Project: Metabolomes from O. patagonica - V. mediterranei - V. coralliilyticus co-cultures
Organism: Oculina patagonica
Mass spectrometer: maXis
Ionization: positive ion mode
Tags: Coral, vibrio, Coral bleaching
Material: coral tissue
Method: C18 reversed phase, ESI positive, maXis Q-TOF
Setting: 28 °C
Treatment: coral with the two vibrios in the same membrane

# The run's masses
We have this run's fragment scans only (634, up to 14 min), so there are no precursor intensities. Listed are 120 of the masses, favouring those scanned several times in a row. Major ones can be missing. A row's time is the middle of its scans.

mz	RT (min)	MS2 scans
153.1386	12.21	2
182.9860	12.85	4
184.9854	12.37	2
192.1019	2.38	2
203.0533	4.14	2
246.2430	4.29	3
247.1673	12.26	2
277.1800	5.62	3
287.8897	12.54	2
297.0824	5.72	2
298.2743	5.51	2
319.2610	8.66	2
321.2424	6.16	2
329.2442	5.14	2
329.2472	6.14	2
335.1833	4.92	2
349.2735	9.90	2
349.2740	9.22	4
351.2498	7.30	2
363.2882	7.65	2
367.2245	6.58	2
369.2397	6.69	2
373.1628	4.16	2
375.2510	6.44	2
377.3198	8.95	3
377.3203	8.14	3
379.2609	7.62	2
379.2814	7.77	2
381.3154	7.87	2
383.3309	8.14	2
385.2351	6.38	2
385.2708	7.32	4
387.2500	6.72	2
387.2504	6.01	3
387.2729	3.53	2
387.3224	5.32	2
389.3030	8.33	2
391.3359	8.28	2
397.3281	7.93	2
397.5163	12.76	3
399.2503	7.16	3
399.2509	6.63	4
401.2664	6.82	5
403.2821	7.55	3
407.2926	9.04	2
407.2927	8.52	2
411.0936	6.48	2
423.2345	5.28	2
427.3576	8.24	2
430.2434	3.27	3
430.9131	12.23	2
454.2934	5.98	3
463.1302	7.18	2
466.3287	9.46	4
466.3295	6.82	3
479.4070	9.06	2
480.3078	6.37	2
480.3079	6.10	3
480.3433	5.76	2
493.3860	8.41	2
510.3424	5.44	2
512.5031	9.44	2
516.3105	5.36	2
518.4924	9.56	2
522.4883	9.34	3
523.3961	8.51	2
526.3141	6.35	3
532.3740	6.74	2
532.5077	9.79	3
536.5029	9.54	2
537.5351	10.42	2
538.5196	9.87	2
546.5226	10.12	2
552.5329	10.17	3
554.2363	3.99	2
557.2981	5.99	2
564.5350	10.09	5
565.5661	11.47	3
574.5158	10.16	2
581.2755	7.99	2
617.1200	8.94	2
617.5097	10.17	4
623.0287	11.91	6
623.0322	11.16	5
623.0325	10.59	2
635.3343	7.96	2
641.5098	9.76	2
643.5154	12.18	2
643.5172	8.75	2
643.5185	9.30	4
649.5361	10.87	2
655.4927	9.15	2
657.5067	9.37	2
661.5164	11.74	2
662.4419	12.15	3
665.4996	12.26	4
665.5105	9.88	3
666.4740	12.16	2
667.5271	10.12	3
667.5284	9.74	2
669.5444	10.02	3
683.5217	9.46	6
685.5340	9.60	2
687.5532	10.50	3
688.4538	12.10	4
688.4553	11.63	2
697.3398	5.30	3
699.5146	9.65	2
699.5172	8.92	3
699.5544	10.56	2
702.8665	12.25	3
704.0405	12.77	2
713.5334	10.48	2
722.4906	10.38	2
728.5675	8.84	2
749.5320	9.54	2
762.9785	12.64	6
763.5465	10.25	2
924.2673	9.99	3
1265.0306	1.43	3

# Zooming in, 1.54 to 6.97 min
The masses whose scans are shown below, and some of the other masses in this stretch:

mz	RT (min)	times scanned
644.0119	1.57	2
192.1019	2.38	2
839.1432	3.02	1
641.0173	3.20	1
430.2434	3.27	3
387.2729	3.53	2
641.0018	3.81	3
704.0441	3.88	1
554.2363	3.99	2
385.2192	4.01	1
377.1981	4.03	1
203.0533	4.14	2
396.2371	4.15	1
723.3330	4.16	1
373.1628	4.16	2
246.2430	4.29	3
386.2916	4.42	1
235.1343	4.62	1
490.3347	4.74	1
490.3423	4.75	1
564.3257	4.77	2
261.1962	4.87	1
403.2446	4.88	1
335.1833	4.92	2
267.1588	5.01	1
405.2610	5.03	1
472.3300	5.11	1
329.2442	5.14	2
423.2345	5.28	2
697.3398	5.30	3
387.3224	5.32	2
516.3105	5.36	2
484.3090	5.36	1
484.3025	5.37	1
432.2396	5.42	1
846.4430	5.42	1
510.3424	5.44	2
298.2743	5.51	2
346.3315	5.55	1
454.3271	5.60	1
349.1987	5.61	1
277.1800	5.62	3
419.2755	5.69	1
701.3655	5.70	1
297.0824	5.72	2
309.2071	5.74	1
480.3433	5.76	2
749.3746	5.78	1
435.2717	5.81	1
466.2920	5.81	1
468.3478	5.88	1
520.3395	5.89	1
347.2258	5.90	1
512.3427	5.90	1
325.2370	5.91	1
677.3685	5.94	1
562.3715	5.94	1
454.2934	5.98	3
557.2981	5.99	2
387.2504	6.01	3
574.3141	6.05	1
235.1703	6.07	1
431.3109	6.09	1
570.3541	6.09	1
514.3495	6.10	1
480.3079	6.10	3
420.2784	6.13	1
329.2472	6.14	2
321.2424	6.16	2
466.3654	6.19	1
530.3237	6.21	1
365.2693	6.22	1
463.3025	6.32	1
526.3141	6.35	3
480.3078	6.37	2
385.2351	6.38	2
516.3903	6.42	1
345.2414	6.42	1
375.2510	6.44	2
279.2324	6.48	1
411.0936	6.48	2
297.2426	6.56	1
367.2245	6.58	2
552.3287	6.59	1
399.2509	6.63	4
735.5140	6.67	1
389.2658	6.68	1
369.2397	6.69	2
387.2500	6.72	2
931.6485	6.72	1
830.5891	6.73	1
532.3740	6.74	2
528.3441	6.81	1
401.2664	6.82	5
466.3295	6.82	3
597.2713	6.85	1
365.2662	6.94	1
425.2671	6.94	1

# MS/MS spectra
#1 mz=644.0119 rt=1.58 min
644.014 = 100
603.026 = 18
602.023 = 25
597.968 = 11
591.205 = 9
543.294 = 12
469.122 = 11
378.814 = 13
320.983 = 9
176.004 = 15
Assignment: Neutral losses: C2H6O to 597.968.

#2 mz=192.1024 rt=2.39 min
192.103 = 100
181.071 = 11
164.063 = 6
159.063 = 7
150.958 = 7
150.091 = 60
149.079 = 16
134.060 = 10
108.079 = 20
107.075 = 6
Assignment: Ion formula C11H14NO2+; adduct and structure open. This scan alone may not settle the call. Estimated probability 0.93.
Peak assignments: m/z 134.060 C8H8NO+ (C3H6O lost); m/z 150.091 C9H12NO+ (C2H2O lost); m/z 192.103 C11H14NO2+ (precursor)

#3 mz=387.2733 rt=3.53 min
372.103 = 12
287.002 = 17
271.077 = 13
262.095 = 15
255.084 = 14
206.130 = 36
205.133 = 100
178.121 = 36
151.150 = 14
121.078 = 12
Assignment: Ion formula C20H36N4NaO2+; adduct and structure open. This scan alone may not settle the call. Estimated probability 0.96.
Peak assignments: m/z 178.121 C9H17NNaO+; m/z 206.130 C11H16N3O+ (C9H20NNaO lost)

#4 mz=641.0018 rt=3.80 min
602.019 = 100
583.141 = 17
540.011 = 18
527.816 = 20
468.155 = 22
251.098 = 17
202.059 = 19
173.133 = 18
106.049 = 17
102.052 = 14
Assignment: Low-mass fragments fit 173.133 C13H17+, 106.049 C3H8NO3+.

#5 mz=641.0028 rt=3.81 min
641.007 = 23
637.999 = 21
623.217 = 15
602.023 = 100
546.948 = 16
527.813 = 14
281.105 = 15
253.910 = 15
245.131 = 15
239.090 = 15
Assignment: No annotation.

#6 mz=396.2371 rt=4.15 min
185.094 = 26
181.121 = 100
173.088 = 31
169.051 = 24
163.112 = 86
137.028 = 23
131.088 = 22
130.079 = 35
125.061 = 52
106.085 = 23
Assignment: Ion formula probably C21H34NO6+.

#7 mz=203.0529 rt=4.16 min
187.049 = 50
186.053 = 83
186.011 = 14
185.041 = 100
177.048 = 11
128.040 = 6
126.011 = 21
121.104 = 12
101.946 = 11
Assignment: Ion formula C12H11OS+; adduct and structure open. This scan alone may not settle the call. Some main peaks are unassigned, so the spectrum may be mixed.

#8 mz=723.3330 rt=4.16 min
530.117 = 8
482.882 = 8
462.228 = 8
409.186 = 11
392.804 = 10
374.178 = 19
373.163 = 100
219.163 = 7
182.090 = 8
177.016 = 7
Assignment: Ion formula probably C38H52NaO12+. Estimated probability 0.52.
Peak assignments: m/z 177.016 C7H6NaO4+

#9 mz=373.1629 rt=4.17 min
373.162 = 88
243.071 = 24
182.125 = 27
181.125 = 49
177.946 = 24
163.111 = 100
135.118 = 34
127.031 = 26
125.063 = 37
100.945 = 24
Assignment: Ion formula probably C19H26NaO6+. This scan alone may not settle the call. Some main peaks are unassigned, so the spectrum may be mixed.

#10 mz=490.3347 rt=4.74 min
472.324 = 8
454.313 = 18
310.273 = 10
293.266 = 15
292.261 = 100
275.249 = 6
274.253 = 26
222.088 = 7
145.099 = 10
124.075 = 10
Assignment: Neutral losses: 2 H2O to 454.313.

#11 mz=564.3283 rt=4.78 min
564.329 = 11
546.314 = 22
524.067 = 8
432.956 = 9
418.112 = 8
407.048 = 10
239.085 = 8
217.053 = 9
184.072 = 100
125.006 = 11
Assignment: Ion formula probably C27H51NO9P+. Estimated probability 0.59.
Peak assignments: m/z 184.072 C5H15NO4P+; m/z 564.329 C27H51NO9P+ (precursor)

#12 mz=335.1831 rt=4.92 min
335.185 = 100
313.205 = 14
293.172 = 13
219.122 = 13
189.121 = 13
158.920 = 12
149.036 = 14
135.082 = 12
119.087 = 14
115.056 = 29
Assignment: Neutral losses: C2H2O to 293.172. Low-mass fragments fit 135.082 C9H11O+.

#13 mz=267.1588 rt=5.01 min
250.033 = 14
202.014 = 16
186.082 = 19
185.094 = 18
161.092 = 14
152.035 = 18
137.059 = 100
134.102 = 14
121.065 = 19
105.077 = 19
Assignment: Likely formula C15H22O4 ([M+H]+, ion C15H23O4+).

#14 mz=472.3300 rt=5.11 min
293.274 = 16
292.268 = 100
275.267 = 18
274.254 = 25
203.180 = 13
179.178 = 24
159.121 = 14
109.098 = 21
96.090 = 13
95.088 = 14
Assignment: Neutral losses: C6H12O6 to 292.268.

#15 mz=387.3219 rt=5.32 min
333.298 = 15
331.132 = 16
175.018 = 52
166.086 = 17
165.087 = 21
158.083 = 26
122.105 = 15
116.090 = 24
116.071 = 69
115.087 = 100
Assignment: Ion formula probably C21H43N2O4+.

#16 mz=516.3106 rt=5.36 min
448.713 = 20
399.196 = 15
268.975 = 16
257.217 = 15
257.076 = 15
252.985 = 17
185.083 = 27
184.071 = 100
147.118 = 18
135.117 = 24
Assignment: Low-mass fragments fit 147.118 C11H15+, 135.117 C10H15+.

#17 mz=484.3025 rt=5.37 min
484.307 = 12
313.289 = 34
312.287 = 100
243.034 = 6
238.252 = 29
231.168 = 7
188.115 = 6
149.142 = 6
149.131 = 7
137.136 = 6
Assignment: Ion formula C22H47NO8P+; adduct and structure open.

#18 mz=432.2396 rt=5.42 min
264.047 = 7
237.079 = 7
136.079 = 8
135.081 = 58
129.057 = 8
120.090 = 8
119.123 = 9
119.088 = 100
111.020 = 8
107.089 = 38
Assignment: Ion formula C24H34NO6+; adduct and structure open. Some main peaks are unassigned, so the spectrum may be mixed.

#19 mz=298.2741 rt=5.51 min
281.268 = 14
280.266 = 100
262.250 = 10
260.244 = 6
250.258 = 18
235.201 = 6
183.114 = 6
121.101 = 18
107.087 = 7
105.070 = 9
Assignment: Ion formula C18H36NO2+; adduct and structure open.

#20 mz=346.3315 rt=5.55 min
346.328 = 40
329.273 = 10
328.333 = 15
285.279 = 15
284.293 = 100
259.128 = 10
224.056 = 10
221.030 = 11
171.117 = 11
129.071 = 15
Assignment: Ion formula probably C20H44NO3+. Estimated probability 0.87.
Peak assignments: m/z 284.293 C18H38NO+ (C2H6O2 lost); m/z 285.279 C18H37O2+ (C2H7NO lost); m/z 346.328 C20H44NO3+ (precursor)

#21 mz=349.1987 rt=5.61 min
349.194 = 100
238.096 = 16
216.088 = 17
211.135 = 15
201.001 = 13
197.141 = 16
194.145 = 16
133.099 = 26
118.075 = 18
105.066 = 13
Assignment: Not annotated.

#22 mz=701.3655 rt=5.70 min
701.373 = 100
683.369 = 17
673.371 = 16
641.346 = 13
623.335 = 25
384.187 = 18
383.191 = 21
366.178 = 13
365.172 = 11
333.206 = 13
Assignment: Neutral losses: CO to 673.371, C2H4O2 to 641.346.

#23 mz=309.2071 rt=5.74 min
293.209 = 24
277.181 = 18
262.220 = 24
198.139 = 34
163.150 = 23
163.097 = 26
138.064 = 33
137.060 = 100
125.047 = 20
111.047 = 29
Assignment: Neutral losses: CH4O to 277.181, C6H10O4 to 163.150.

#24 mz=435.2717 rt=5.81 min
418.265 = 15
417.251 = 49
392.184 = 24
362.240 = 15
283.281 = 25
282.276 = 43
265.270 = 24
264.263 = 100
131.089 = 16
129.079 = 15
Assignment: Unknown.

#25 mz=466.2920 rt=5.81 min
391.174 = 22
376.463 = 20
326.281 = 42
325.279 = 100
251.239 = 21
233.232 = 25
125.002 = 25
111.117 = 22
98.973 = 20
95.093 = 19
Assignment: Ion formula probably C22H45NO7P+. Some main peaks are unassigned, so the spectrum may be mixed.

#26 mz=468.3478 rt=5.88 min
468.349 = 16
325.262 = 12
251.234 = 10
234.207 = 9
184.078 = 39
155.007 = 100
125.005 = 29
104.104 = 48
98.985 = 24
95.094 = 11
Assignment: No annotation.

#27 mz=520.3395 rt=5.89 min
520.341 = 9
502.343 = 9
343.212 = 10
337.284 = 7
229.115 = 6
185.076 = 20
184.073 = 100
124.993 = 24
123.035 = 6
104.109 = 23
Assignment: Likely the lipid LPC 18:2 (C26H50NO7P, [M+H]+). Estimated probability 0.73.
Peak assignments: m/z 184.073 C5H15NO4P+; m/z 337.284 C18H42O3P+ (C8H9NO4 lost); m/z 520.341 C26H51NO7P+ (precursor)

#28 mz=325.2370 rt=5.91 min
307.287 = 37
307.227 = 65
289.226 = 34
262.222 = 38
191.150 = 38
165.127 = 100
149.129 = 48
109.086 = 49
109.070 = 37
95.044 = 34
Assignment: Ion formula probably C19H33O4+. Some main peaks are unassigned, so the spectrum may be mixed.

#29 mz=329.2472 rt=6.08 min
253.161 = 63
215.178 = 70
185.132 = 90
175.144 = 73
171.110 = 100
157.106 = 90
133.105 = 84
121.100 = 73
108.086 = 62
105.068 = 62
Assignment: Ion formula probably C22H33O2+. Some main peaks are unassigned, so the spectrum may be mixed.

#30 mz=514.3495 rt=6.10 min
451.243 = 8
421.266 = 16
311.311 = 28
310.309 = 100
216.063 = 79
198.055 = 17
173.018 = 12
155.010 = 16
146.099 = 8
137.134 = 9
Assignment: Ion formula probably C24H53NO8P+. This ion alone may not settle the call. Estimated probability 0.88.
Peak assignments: m/z 137.134 C10H17+; m/z 155.010 C3H8O5P+; m/z 216.063 C5H15NO6P+; m/z 310.309 C20H40NO+

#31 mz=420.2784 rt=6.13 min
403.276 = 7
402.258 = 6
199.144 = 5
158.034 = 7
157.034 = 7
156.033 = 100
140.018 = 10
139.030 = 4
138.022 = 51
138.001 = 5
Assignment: Ion formula C21H42NO5S+; adduct and structure open. Estimated probability 0.96.
Peak assignments: m/z 138.001 C6H4NOS+; m/z 138.022 C3H8NO3S+; m/z 140.018 C6H6NOS+; m/z 156.033 C3H10NO4S+

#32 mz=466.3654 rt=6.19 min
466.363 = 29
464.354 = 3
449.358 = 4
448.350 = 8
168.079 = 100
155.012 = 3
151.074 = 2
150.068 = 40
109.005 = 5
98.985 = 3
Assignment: Ion formula probably C24H53NO5P+. Estimated probability 0.73.
Peak assignments: m/z 109.005 C2H6O3P+; m/z 168.079 C5H15NO3P+; m/z 466.363 C24H53NO5P+ (precursor)

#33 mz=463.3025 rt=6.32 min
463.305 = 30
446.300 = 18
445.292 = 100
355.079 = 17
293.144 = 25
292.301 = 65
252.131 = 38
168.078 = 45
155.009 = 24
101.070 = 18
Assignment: Formula candidates: C22H43N2O8+ 0.17. Neutral losses: H2O to 445.292. Low-mass fragments fit 101.070 C4H9N2O+.

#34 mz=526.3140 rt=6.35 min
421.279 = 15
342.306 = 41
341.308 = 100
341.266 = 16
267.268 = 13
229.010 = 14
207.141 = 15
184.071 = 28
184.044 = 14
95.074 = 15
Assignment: Likely the lipid LPS 18:0 (C24H48NO9P, [M+H]+). Estimated probability 0.75.
Peak assignments: m/z 229.010 C5H10O8P+; m/z 267.268 C18H35O+; m/z 341.308 C21H41O3+ (C3H8NO6P lost)

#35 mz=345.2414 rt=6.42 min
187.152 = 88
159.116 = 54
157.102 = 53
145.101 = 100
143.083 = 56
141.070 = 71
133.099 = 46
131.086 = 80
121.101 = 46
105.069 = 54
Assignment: Ion formula C22H33O3+; adduct and structure open.

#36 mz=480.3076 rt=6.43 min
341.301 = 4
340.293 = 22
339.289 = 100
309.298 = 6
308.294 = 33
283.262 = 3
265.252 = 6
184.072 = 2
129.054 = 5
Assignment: Level 3: LPE 18:1 | C23H46NO7P | [M+H]+.
Peak assignments: m/z 129.054 C6H9O3+; m/z 265.252 C18H33O+; m/z 308.294 C20H38NO+ (C3H9O6P lost); m/z 339.289 C21H39O3+ (C2H8NO4P lost)

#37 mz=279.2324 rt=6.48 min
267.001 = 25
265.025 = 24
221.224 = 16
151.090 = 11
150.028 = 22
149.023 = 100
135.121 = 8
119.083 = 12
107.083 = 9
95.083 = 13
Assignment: Ion formula probably C18H31O2+. Some main peaks are unassigned, so the spectrum may be mixed.

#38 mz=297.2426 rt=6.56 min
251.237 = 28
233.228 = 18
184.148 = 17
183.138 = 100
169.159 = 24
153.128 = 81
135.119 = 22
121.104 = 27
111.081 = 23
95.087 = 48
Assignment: Ion formula C18H33O3+; adduct and structure open. Estimated probability 1.00.
Peak assignments: m/z 95.087 C7H11+; m/z 111.081 C7H11O+ (C11H22O2 lost); m/z 153.128 C10H17O+ (C8H16O2 lost); m/z 169.159 C11H21O+ (C7H12O2 lost); m/z 183.138 C11H19O2+ (C7H14O lost); m/z 233.228 C17H29+ (CH2O2 + H2O lost); m/z 251.237 C17H31O+ (CH2O2 lost)

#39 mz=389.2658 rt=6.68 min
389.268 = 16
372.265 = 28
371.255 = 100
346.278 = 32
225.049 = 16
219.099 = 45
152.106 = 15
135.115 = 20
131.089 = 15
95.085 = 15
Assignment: Neutral losses: H2O to 371.255.

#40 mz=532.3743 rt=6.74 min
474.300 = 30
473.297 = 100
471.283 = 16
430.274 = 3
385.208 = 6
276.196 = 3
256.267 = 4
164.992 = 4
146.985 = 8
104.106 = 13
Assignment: Likely the lipid LPC O-18:0 (C26H56NO6P, [M+Na]+). Estimated probability 0.75.
Peak assignments: m/z 104.106 C5H14NO+; m/z 146.985 C4H4O4P+; m/z 164.992 C2H7NaO5P+; m/z 473.297 C23H47NaO6P+ (C3H9N lost)

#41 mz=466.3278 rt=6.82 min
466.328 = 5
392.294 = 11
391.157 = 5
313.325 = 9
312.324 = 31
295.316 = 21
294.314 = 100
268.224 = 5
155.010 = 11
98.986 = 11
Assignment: Tentatively the lipid LPE O-18:1 (C23H48NO6P, [M+H]+). This scan alone may not settle the call. Estimated probability 0.67.
Peak assignments: m/z 155.010 C3H8O5P+; m/z 294.314 C20H40N+ (C3H9O6P lost); m/z 312.324 C20H42NO+ (C3H7O5P lost); m/z 392.294 C20H43NO4P+ (C3H6O2 lost); m/z 466.328 C23H49NO6P+ (precursor)

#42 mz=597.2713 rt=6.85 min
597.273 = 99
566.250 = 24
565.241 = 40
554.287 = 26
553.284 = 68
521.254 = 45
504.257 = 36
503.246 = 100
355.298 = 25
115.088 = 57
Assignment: Neutral losses: CO2 to 553.284.

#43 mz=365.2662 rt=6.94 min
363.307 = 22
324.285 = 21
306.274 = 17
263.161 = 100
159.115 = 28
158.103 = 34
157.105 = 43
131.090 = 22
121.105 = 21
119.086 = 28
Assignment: Low-mass fragments fit 119.086 C9H11+.

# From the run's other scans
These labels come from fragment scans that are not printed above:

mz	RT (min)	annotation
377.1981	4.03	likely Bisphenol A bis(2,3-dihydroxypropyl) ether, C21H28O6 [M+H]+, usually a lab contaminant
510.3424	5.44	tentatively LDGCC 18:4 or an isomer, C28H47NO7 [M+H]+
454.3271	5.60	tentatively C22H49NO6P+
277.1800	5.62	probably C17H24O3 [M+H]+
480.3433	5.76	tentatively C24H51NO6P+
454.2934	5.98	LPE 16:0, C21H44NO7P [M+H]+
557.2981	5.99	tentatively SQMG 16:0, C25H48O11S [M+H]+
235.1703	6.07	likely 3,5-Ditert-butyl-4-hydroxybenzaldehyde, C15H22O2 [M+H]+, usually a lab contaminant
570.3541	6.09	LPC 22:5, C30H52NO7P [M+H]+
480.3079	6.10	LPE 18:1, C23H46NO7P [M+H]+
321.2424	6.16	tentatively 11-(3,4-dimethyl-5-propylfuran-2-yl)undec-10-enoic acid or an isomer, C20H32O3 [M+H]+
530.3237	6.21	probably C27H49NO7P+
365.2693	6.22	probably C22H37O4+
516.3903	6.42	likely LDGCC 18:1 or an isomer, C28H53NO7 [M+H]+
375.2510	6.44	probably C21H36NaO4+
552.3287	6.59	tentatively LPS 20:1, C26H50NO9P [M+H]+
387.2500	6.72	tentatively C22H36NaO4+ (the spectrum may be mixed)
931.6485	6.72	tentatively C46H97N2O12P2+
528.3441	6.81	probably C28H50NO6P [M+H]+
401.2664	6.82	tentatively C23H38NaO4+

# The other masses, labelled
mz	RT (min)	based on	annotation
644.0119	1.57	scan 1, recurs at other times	unlabelled (perhaps background, or a peak's tail)
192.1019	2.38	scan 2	probably C11H14NO2+
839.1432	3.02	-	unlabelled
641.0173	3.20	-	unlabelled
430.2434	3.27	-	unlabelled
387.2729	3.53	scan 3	probably C20H36N4NaO2+
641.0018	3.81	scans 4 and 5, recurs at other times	unlabelled (perhaps background, or a peak's tail)
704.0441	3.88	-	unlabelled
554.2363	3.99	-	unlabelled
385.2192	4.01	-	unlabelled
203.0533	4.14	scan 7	probably C12H11OS+ (the spectrum may be mixed)
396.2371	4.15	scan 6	tentatively C21H34NO6+
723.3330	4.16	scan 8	tentatively C38H52NaO12+
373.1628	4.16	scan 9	tentatively C19H26NaO6+ (the spectrum may be mixed)
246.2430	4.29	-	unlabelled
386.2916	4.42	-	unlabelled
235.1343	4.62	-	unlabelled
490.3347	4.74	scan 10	unlabelled
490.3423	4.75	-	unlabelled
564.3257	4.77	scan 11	tentatively C27H51NO9P+
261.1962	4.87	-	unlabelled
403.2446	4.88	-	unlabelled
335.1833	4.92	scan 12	unlabelled
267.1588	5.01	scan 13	probably C15H22O4 [M+H]+
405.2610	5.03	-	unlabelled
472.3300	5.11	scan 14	unlabelled
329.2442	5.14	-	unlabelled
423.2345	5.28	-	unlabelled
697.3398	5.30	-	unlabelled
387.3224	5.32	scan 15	tentatively C21H43N2O4+
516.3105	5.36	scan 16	unlabelled
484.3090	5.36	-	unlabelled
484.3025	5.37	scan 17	probably C22H47NO8P+
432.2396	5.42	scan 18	probably C24H34NO6+ (the spectrum may be mixed)
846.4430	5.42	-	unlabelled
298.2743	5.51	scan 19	probably C18H36NO2+
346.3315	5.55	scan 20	tentatively C20H44NO3+
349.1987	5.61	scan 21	unlabelled
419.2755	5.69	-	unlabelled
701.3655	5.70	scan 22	unlabelled
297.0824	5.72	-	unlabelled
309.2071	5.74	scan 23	unlabelled
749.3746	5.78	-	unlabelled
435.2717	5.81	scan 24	unlabelled
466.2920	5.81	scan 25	tentatively C22H45NO7P+ (the spectrum may be mixed)
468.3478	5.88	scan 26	unlabelled
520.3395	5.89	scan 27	likely LPC 18:2, C26H50NO7P [M+H]+
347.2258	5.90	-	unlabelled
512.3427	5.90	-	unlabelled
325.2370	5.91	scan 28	tentatively C19H33O4+ (the spectrum may be mixed)
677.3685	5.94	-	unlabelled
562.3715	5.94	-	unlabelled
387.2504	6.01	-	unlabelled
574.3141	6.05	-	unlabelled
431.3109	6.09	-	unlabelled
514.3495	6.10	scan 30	tentatively C24H53NO8P+
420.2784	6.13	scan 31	C21H42NO5S+
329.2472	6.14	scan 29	tentatively C22H33O2+ (the spectrum may be mixed)
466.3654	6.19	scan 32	tentatively C24H53NO5P+
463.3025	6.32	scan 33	unlabelled
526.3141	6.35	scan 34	likely LPS 18:0, C24H48NO9P [M+H]+
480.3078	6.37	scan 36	LPE 18:1, C23H46NO7P [M+H]+
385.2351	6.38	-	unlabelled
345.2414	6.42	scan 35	probably C22H33O3+
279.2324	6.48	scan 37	tentatively C18H31O2+ (the spectrum may be mixed)
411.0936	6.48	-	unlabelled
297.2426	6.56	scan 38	C18H33O3+
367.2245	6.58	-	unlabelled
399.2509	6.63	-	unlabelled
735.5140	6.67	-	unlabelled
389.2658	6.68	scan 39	unlabelled
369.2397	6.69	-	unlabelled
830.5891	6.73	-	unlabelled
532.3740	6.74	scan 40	likely LPC O-18:0, C26H56NO6P [M+Na]+
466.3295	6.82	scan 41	tentatively LPE O-18:1, C23H48NO6P [M+H]+
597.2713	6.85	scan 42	unlabelled
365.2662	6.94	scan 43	unlabelled
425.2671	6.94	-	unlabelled